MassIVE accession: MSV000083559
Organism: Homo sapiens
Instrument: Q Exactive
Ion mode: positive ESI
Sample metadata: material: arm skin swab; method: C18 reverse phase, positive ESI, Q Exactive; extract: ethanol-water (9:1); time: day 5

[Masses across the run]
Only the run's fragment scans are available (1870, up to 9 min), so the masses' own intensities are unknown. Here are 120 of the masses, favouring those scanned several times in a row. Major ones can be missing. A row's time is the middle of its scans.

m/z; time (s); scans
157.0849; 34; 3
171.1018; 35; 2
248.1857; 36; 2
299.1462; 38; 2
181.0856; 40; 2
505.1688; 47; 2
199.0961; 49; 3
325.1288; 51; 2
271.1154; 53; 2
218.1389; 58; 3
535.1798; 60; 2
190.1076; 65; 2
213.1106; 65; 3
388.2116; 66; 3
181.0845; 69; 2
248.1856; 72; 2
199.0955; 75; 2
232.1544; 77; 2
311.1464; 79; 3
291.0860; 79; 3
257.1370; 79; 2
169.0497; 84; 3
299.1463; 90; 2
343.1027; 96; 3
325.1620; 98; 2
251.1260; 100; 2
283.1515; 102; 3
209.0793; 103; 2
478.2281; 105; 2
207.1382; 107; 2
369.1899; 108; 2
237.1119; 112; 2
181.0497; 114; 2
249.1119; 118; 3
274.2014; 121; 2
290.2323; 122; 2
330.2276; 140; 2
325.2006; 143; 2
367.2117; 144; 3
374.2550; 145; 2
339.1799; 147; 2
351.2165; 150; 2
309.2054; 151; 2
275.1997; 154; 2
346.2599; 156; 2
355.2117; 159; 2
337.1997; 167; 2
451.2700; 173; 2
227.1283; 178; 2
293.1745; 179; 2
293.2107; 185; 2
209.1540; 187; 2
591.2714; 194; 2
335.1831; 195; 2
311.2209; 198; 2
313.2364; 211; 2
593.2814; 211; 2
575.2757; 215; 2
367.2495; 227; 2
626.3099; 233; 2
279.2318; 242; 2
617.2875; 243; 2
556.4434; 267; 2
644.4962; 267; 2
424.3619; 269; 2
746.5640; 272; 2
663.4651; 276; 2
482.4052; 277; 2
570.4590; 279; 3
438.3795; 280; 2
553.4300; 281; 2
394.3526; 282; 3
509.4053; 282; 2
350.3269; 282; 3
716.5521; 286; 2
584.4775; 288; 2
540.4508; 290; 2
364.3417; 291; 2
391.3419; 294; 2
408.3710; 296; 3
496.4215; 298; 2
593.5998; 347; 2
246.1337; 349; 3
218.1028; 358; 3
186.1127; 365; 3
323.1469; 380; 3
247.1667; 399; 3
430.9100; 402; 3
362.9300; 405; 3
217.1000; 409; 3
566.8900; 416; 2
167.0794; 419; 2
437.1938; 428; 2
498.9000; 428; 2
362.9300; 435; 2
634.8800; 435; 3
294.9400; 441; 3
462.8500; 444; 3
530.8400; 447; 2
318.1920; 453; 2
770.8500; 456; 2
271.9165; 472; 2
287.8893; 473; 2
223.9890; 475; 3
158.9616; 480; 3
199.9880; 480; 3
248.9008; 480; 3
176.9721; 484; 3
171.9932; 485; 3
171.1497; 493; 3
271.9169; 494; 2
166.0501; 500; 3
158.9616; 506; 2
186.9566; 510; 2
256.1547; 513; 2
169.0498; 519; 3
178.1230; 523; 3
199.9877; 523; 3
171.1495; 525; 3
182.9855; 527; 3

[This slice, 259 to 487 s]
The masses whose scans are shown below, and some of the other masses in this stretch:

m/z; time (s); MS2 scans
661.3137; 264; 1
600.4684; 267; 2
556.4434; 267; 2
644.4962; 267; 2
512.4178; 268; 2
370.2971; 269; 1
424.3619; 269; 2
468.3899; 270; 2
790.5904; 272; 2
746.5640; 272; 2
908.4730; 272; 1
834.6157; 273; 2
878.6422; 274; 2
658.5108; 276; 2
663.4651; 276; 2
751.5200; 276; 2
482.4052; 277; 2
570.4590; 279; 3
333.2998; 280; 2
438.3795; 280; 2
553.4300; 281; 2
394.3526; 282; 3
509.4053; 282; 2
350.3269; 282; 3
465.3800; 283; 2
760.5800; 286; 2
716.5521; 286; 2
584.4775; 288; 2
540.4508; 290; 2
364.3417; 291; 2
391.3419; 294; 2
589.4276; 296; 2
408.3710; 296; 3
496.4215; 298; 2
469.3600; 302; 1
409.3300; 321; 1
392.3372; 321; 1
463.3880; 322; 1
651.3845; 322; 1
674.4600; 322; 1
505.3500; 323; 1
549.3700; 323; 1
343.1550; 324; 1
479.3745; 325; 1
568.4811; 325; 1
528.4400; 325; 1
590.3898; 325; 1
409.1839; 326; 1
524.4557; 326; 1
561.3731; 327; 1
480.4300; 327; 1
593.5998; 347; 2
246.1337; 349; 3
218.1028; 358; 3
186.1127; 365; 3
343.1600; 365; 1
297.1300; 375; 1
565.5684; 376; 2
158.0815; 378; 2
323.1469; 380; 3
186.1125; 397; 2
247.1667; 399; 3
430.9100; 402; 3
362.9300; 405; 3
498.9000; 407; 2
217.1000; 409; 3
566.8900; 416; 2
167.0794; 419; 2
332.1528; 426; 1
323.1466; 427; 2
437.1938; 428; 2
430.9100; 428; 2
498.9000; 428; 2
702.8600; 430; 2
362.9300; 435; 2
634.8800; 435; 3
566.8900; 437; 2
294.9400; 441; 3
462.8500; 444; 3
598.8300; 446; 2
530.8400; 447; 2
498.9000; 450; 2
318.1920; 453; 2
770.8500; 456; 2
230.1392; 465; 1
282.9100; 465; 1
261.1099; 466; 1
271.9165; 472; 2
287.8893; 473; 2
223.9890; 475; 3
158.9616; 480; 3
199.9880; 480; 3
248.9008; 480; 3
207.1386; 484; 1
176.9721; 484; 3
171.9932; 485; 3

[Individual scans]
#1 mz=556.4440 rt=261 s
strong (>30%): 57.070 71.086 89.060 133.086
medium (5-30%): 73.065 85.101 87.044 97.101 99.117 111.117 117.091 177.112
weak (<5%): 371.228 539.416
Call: Likely Octaethylene glycol monododecyl ether, CCCCCCCCCCCCOCCOCCOCCOCCOCCOCCOCCOCCO or a close isomer (C28H58O9, [M+NH4]+). Estimated probability 0.74.
Peak formulas, by exact mass: 57.070 C4H9+; 71.086 C5H11+; 73.065 C4H9O+; 85.101 C6H13+; 87.044 C4H7O2+; 89.060 C4H9O2+; 97.101 C7H13+; 99.117 C7H15+; 111.117 C8H15+; 117.091 C6H13O2+; 133.086 C6H13O3+; 177.112 C8H17O4+; 371.228 C16H35O9+ loss of C12H27N; 539.416 C28H59O9+ loss of NH3

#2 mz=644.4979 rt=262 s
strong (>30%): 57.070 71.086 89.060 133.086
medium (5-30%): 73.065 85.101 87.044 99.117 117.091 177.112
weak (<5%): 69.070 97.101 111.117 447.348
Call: [M+NH4]+ of C32H66O11; a weak lead is CCCCCCCCCCCCOCCOCCOCCOCCOCCOCCOCCOCCOCCOCCO or something close to it. Estimated probability 0.54. Likely class: Organooxygen compounds.
Peak formulas, by exact mass: 57.070 C4H9+; 69.070 C5H9+; 71.086 C5H11+; 73.065 C4H9O+; 85.101 C6H13+; 87.044 C4H7O2+; 89.060 C4H9O2+; 97.101 C7H13+; 99.117 C7H15+; 111.117 C8H15+; 117.091 C6H13O2+; 133.086 C6H13O3+; 177.112 C8H17O4+

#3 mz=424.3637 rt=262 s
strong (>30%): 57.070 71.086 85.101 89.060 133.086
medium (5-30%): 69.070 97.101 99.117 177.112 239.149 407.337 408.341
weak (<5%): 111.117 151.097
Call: [M+NH4]+ of C22H46O6; a weak lead is Laureth-5, CCCCCCCCCCCCOCCOCCOCCOCCOCCO or something close to it. Estimated probability 0.69. Likely class: Organooxygen compounds.
Peak formulas, by exact mass: 57.070 C4H9+; 69.070 C5H9+; 71.086 C5H11+; 85.101 C6H13+; 97.101 C7H13+; 99.117 C7H15+; 111.117 C8H15+; 151.097 C6H15O4+; 239.149 C10H23O6+ loss of C12H27N; 407.337 C22H47O6+ loss of NH3

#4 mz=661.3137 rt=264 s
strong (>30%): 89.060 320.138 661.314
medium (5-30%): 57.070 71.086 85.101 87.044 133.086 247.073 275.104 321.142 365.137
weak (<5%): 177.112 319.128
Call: By mass alone: 89.060 C4H9O2+, 87.044 C4H7O2+, 85.101 C6H13+, 71.086 C5H11+, 57.070 C4H9+.

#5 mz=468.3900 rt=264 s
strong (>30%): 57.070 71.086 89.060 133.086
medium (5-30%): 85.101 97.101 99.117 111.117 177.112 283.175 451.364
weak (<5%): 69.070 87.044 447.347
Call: [M+NH4]+ of C24H50O7; a weak lead is Hexaethylene glycol monododecyl ether, CCCCCCCCCCCCOCCOCCOCCOCCOCCOCCO or something close to it. Estimated probability 0.57. Likely class: Organooxygen compounds.
Peak formulas, by exact mass: 57.070 C4H9+; 69.070 C5H9+; 71.086 C5H11+; 85.101 C6H13+; 87.044 C4H7O2+; 97.101 C7H13+; 99.117 C7H15+; 111.117 C8H15+; 283.175 C12H27O7+ loss of C12H27N; 451.364 C24H51O7+ loss of NH3

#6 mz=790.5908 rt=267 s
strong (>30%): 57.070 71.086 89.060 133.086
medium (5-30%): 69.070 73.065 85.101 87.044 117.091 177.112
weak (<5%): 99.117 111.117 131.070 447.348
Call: Ion C39H84NO14+, likely [M+NH4]+ of C39H80O14; structure open. Estimated probability 0.90. Likely class: Organooxygen compounds.
Chance of each structure for C39H80O14 [M+NH4]+: 26% CCCCCCCCCCCCCOCCOCCOCCOCCOCCOCCOCCOCCOCCOCCOCCOCCOCCO; 5% CC(C)CCCCCCCCCCOCCOCCOCCOCCOCCOCCOCCOCCOCCOCCOCCOCCOCCO; 69% other
Peak formulas, by exact mass: 57.070 C4H9+; 69.070 C5H9+; 71.086 C5H11+; 73.065 C4H9O+; 85.101 C6H13+; 87.044 C4H7O2+; 89.060 C4H9O2+; 99.117 C7H15+; 117.091 C6H13O2+; 131.070 C6H11O3+; 133.086 C6H13O3+; 177.112 C8H17O4+

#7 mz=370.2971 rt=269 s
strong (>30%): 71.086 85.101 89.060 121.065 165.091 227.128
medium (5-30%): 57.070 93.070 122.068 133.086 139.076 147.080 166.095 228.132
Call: Ion formula probably C21H40NO4+. This scan alone may not settle the call. Estimated probability 0.58.
Peak formulas, by exact mass: 57.070 C4H9+; 71.086 C5H11+; 85.101 C6H13+; 93.070 C7H9+; 121.065 C8H9O+; 139.076 C8H11O2+; 147.080 C10H11O+; 165.091 C10H13O2+; 227.128 C12H19O4+ loss of C9H21N

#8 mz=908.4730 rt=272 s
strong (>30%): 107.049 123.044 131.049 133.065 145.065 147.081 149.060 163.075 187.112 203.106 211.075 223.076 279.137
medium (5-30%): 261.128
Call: No annotation.

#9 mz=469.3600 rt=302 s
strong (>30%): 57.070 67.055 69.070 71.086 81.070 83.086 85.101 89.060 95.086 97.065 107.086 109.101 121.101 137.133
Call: By mass alone: 137.133 C10H17+, 121.101 C9H13+, 109.101 C8H13+, 107.086 C8H11+, 95.086 C7H11+, 89.060 C4H9O2+, 85.101 C6H13+, 83.086 C6H11+, 81.070 C6H9+, 71.086 C5H11+, 69.070 C5H9+, 67.055 C5H7+, 57.070 C4H9+.

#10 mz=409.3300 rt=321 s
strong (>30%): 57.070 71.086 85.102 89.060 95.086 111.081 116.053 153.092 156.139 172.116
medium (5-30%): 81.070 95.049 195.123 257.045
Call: Ion C25H45O4+, likely [M+H]+ of C25H44O4; structure open. Estimated probability 0.72.
Peak formulas, by exact mass: 57.070 C4H9+; 71.086 C5H11+; 81.070 C6H9+; 85.102 C6H13+; 95.049 C6H7O+; 95.086 C7H11+; 111.081 C7H11O+; 153.092 C9H13O2+

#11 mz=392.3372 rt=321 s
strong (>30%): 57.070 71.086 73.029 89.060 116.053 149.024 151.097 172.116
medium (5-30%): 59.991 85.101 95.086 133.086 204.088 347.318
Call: Ion C21H46NO5+, likely [M+NH4]+ of C21H42O5; structure open. Estimated probability 0.76.
Chance of each structure for C21H42O5 [M+NH4]+: 17% CCCCCCCCCCCCCCOCCOCCOCCOC=O (in silico); 83% other
Peak formulas, by exact mass: 57.070 C4H9+; 71.086 C5H11+; 73.029 C3H5O2+; 85.101 C6H13+; 95.086 C7H11+; 151.097 C6H15O4+; 347.318 C20H43O4+ loss of CH3NO

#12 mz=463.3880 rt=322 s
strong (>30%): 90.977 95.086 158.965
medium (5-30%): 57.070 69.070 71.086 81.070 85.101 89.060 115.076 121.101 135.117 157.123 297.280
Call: By mass alone: 135.117 C10H15+, 121.101 C9H13+, 95.086 C7H11+, 89.060 C4H9O2+, 85.101 C6H13+, 81.070 C6H9+, 71.086 C5H11+, 69.070 C5H9+, 57.070 C4H9+.

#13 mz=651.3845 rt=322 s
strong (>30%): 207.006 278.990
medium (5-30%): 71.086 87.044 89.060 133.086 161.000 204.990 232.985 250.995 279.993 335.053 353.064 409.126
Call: By mass alone: 89.060 C4H9O2+, 87.044 C4H7O2+, 71.086 C5H11+.

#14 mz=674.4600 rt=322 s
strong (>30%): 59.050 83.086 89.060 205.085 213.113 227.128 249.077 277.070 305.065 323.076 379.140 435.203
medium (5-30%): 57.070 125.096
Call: Formula candidates: C39H64NO8+ 0.27. By mass alone: 89.060 C4H9O2+, 83.086 C6H11+, 59.050 C3H7O+, 57.070 C4H9+.

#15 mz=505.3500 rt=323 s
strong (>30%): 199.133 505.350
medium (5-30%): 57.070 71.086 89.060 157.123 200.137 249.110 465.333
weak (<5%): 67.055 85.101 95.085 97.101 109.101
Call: Ion formula probably C30H49O6+. This scan alone may not settle the call. Estimated probability 0.56.
Peak formulas, by exact mass: 57.070 C4H9+; 67.055 C5H7+; 71.086 C5H11+; 85.101 C6H13+; 95.085 C7H11+; 97.101 C7H13+; 109.101 C8H13+; 157.123 C9H17O2+; 199.133 C11H19O3+; 505.350 precursor

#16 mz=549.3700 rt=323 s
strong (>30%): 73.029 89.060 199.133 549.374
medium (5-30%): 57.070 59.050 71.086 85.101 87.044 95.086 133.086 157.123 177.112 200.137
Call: By mass alone: 157.123 C9H17O2+, 95.086 C7H11+, 89.060 C4H9O2+, 87.044 C4H7O2+, 85.101 C6H13+, 73.029 C3H5O2+, 71.086 C5H11+, 59.050 C3H7O+, 57.070 C4H9+.

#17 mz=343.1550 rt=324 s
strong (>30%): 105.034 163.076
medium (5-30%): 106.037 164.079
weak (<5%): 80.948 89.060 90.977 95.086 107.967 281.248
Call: [M+H]+ of C20H22O5; best candidate, uncertain: Di(propylene glycol) dibenzoate, CC(COCC(C)OC(=O)c1ccccc1)OC(=O)c1ccccc1. Estimated probability 0.61. Likely class: Benzene and substituted derivatives.
Chance of each structure for C20H22O5 [M+H]+: 61% Di(propylene glycol) dibenzoate, CC(COCC(C)OC(=O)c1ccccc1)OC(=O)c1ccccc1; 11% 2-(2-benzoyloxypropoxy)propyl benzoate, CC(COC(=O)c1ccccc1)OCC(C)OC(=O)c1ccccc1; 10% 3-(3-benzoyloxypropoxy)propyl benzoate, O=C(OCCCOCCCOC(=O)c1ccccc1)c1ccccc1; 9% 2-(1-benzoyloxypropan-2-yloxy)propyl benzoate, CC(COC(=O)c1ccccc1)OC(C)COC(=O)c1ccccc1; 9% other
Peak formulas, by exact mass: 105.034 C7H5O+; 163.076 C10H11O2+ loss of C10H12O3

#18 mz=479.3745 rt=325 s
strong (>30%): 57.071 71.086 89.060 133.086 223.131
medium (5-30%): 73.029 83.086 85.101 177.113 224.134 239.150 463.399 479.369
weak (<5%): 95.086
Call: Ion formula probably C27H52NaO5+. Estimated probability 0.78.
Peak formulas, by exact mass: 57.071 C4H9+; 71.086 C5H11+; 73.029 C3H5O2+; 83.086 C6H11+; 85.101 C6H13+; 95.086 C7H11+; 223.131 C11H20NaO3+; 479.369 precursor

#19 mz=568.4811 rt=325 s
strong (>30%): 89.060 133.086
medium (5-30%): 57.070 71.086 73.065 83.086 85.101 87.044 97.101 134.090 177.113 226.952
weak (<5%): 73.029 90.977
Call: [M+NH4]+ of C30H62O8; a weak lead is CCCCCCCCCCCCCCCCOCCOCCOCCOCCOCCOCCOCCO or something close to it. Estimated probability 0.65. Likely class: Organooxygen compounds.
Peak formulas, by exact mass: 57.070 C4H9+; 71.086 C5H11+; 73.065 C4H9O+; 83.086 C6H11+; 85.101 C6H13+; 87.044 C4H7O2+; 97.101 C7H13+

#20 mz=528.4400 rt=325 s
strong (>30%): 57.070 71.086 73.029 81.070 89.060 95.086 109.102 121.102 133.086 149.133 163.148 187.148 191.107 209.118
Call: By mass alone: 163.148 C12H19+, 149.133 C11H17+, 133.086 C6H13O3+, 121.102 C9H13+, 109.102 C8H13+, 95.086 C7H11+, 89.060 C4H9O2+, 81.070 C6H9+, 73.029 C3H5O2+, 71.086 C5H11+, 57.070 C4H9+.

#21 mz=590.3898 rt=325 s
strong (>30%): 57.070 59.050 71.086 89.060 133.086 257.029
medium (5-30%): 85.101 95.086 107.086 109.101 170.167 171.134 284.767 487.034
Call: By mass alone: 109.101 C8H13+, 107.086 C8H11+, 95.086 C7H11+, 89.060 C4H9O2+, 85.101 C6H13+, 71.086 C5H11+, 59.050 C3H7O+, 57.070 C4H9+.

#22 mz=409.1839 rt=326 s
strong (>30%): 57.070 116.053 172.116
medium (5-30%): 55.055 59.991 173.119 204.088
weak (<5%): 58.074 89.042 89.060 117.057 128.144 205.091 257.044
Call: By mass alone: 57.070 C4H9+, 55.055 C4H7+.

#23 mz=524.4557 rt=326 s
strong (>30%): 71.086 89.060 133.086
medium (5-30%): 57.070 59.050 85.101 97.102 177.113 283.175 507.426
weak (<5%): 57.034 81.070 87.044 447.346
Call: [M+NH4]+ of C28H58O7; a weak lead is CCCCCCCCCCCCCCCCOCCOCCOCCOCCOCCOCCO or something close to it. Estimated probability 0.64. Likely class: Organooxygen compounds.
Peak formulas, by exact mass: 57.034 C3H5O+; 57.070 C4H9+; 59.050 C3H7O+; 71.086 C5H11+; 81.070 C6H9+; 85.101 C6H13+; 87.044 C4H7O2+; 97.102 C7H13+; 283.175 C12H27O7+; 507.426 C28H59O7+ loss of NH3

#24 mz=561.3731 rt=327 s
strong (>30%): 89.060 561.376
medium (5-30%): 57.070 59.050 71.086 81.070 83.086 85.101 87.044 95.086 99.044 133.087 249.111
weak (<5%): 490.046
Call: Ion C31H54NaO7+, likely [M+Na]+ of C31H54O7; structure open. Estimated probability 0.86. Likely class: Glycerolipids. This ion alone may not settle the call.
Peak formulas, by exact mass: 57.070 C4H9+; 59.050 C3H7O+; 71.086 C5H11+; 81.070 C6H9+; 83.086 C6H11+; 85.101 C6H13+; 87.044 C4H7O2+; 95.086 C7H11+; 99.044 C5H7O2+; 249.111 C12H18NaO4+; 561.376 precursor

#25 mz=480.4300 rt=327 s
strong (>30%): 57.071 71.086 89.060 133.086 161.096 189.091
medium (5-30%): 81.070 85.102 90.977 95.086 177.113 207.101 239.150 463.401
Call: By mass alone: 95.086 C7H11+, 89.060 C4H9O2+, 85.102 C6H13+, 81.070 C6H9+, 71.086 C5H11+, 57.071 C4H9+.

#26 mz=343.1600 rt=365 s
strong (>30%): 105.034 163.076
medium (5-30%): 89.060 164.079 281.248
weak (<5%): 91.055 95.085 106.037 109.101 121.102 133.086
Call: Formula candidates: C13H27O10+ 0.71. If right, neutral C13H26O10, [M+H]+. Under C13H27O10+: peaks explained: 163.076 C10H11O2+, 105.034 C7H5O+, 89.060 C4H9O2+.

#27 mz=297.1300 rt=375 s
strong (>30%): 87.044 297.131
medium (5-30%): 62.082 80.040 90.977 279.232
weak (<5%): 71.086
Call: By mass alone: 87.044 C4H7O2+, 71.086 C5H11+.

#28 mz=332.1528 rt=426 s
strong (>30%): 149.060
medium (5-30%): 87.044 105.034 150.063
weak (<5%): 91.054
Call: Formula candidates: C15H26NO5S+ 0.41. By mass alone: 87.044 C4H7O2+.

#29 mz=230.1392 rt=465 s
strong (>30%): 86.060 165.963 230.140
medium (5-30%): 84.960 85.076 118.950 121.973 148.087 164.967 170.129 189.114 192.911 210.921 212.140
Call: The ion is C12H16N5+. This scan alone may not settle the call. Much of the strong signal is not assigned to this ion.

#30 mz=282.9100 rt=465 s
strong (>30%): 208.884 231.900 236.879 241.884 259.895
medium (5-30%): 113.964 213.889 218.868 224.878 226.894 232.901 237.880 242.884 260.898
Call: Reads as inorganic or metal-containing ion. Estimated probability 0.80.

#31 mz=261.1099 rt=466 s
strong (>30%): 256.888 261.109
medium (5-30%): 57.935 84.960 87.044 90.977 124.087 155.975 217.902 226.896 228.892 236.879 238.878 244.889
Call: Ion formula probably C13H18NaO4+. This ion alone may not settle the call. Much of the strong signal is not assigned to this ion.

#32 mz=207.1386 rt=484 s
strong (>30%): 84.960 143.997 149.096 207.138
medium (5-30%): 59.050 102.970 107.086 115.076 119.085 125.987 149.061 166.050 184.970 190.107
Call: The ion is C13H19O2+. This scan alone may not settle the call. Much of the strong signal is not assigned to this ion.

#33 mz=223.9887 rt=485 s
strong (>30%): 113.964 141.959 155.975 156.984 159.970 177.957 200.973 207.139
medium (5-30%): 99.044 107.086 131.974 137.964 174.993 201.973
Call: Reads as inorganic or metal-containing ion. This scan alone may not settle the call. Estimated probability 0.78.

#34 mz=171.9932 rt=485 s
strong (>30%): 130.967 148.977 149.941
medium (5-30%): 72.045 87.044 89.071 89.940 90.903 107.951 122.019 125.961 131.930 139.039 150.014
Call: Reads as inorganic or metal-containing ion. Estimated probability 0.80.

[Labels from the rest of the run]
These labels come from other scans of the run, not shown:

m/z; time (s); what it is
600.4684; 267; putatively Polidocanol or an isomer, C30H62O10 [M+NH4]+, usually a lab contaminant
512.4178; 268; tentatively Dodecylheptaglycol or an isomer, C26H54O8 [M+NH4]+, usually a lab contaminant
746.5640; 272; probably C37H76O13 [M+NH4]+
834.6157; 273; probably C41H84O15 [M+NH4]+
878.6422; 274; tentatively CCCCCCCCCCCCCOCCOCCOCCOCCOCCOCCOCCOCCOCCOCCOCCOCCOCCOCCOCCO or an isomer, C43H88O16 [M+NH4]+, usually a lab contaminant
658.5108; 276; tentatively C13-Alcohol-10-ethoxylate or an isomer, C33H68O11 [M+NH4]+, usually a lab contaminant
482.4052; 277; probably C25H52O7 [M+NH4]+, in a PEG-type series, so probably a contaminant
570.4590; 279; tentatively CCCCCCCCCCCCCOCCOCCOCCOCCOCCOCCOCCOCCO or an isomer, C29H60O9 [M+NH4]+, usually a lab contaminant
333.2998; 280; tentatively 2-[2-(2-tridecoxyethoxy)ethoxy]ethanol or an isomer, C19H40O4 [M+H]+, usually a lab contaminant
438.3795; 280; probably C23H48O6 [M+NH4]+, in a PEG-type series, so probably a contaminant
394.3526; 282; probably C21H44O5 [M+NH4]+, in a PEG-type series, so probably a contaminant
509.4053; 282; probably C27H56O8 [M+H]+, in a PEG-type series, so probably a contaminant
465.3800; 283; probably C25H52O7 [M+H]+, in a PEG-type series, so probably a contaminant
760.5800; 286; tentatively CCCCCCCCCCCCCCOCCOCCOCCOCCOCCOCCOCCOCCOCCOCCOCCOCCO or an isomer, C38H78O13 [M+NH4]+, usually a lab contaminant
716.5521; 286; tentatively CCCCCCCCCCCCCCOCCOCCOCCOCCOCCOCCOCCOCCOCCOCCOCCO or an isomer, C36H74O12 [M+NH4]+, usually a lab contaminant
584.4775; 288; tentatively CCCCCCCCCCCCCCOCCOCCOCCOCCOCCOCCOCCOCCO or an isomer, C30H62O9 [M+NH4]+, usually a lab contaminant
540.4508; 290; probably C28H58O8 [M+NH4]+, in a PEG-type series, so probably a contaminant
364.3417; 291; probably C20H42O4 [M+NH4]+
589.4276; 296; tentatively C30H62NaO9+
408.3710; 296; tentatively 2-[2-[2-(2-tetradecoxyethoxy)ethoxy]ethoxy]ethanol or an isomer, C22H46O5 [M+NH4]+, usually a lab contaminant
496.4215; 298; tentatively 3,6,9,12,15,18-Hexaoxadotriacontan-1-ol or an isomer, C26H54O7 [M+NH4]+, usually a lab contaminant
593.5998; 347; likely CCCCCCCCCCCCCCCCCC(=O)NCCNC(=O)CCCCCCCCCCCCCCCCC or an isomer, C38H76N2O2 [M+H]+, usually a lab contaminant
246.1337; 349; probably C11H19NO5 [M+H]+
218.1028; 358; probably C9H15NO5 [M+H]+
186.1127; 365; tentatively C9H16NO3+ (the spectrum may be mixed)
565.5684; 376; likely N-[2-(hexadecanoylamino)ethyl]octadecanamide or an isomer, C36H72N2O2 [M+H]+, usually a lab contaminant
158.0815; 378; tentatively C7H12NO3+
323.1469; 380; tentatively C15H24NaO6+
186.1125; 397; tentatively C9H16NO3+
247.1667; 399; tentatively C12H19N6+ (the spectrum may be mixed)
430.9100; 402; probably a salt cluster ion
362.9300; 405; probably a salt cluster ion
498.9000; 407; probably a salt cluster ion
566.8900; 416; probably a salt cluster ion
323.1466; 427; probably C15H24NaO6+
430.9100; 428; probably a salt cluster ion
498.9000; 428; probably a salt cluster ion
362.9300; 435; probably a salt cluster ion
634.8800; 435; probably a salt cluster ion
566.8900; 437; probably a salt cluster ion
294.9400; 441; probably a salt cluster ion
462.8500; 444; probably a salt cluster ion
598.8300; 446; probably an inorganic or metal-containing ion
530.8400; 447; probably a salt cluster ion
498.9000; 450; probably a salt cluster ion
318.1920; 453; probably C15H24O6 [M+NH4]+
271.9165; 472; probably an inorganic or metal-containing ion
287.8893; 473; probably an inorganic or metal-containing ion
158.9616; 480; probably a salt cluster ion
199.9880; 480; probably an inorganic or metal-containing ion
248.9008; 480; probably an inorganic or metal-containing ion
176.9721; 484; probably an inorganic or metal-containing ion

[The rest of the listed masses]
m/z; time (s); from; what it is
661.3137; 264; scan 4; unknown
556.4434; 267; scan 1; likely Octaethylene glycol monododecyl ether or an isomer, C28H58O9 [M+NH4]+, usually a lab contaminant
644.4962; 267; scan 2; tentatively CCCCCCCCCCCCOCCOCCOCCOCCOCCOCCOCCOCCOCCOCCO or an isomer, C32H66O11 [M+NH4]+, usually a lab contaminant
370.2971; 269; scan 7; tentatively C21H40NO4+
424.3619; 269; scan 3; tentatively Laureth-5 or an isomer, C22H46O6 [M+NH4]+, usually a lab contaminant
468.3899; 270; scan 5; tentatively Hexaethylene glycol monododecyl ether or an isomer, C24H50O7 [M+NH4]+, usually a lab contaminant
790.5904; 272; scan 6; probably C39H80O14 [M+NH4]+
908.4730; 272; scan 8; unknown
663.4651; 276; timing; probably [M+Na]+ of the molecule that gives 658.5108 (tentatively C13-Alcohol-10-ethoxylate or an isomer), usually a lab contaminant
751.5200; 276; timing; probably [M+Na]+ of the molecule that gives 746.5640 (C37H76O13)
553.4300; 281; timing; probably [M+H]+ of the molecule that gives 570.4590 (tentatively CCCCCCCCCCCCCOCCOCCOCCOCCOCCOCCOCCOCCO or an isomer), usually a lab contaminant
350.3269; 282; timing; probably [M+NH4]+ of the molecule that gives 333.2998 (tentatively 2-[2-(2-tridecoxyethoxy)ethoxy]ethanol or an isomer), usually a lab contaminant
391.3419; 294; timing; probably [M+H]+ of the molecule that gives 408.3710 (C22H46O5), usually a lab contaminant
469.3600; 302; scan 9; unknown
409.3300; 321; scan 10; probably C25H44O4 [M+H]+
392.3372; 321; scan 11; probably C21H42O5 [M+NH4]+
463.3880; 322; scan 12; unknown
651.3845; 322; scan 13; unknown
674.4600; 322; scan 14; unknown
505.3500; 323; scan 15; tentatively C30H49O6+
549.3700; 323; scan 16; unknown
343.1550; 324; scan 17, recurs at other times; tentatively Di(propylene glycol) dibenzoate, C20H22O5 [M+H]+, usually a lab contaminant (perhaps background, or a peak's tail)
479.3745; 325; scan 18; tentatively C27H52NaO5+
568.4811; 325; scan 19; tentatively CCCCCCCCCCCCCCCCOCCOCCOCCOCCOCCOCCOCCO or an isomer, C30H62O8 [M+NH4]+, usually a lab contaminant
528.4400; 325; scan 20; unknown
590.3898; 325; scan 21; unknown
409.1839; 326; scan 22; unknown
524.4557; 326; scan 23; tentatively CCCCCCCCCCCCCCCCOCCOCCOCCOCCOCCOCCO or an isomer, C28H58O7 [M+NH4]+, usually a lab contaminant
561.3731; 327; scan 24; probably C31H54O7 [M+Na]+
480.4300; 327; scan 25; unknown
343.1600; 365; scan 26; unknown
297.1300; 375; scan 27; unknown
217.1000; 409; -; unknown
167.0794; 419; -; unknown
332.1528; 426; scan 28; unknown
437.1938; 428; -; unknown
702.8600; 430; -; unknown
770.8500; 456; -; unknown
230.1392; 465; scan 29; probably C12H16N5+ (the spectrum may be mixed)
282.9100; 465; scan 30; probably an inorganic or metal-containing ion
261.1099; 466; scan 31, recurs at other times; tentatively C13H18NaO4+ (the spectrum may be mixed) (perhaps background, or a peak's tail)
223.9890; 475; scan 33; probably an inorganic or metal-containing ion
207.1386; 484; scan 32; probably C13H19O2+ (the spectrum may be mixed)
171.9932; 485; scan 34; probably an inorganic or metal-containing ion

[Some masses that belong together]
- At 272 s, 2 masses probably come from one molecule, C37H76O13: 746.5640 [M+NH4]+ and 751.5200 [M+Na]+.
- At 276 s, 2 masses probably come from one molecule, tentatively C13-Alcohol-10-ethoxylate or an isomer (C33H68O11), usually a lab contaminant: 658.5108 [M+NH4]+ and 663.4651 [M+Na]+.
- At 279 s, 2 masses probably come from one molecule, tentatively CCCCCCCCCCCCCOCCOCCOCCOCCOCCOCCOCCOCCO or an isomer (C29H60O9), usually a lab contaminant: 570.4590 [M+NH4]+ and 553.4300 [M+H]+.
- At 280 s, 2 masses probably come from one molecule, tentatively 2-[2-(2-tridecoxyethoxy)ethoxy]ethanol or an isomer (C19H40O4), usually a lab contaminant: 333.2998 [M+H]+ and 350.3269 [M+NH4]+.
- At 296 s, 2 masses probably come from one molecule, tentatively 2-[2-[2-(2-tetradecoxyethoxy)ethoxy]ethoxy]ethanol or an isomer (C22H46O5), usually a lab contaminant: 408.3710 [M+NH4]+ and 391.3419 [M+H]+.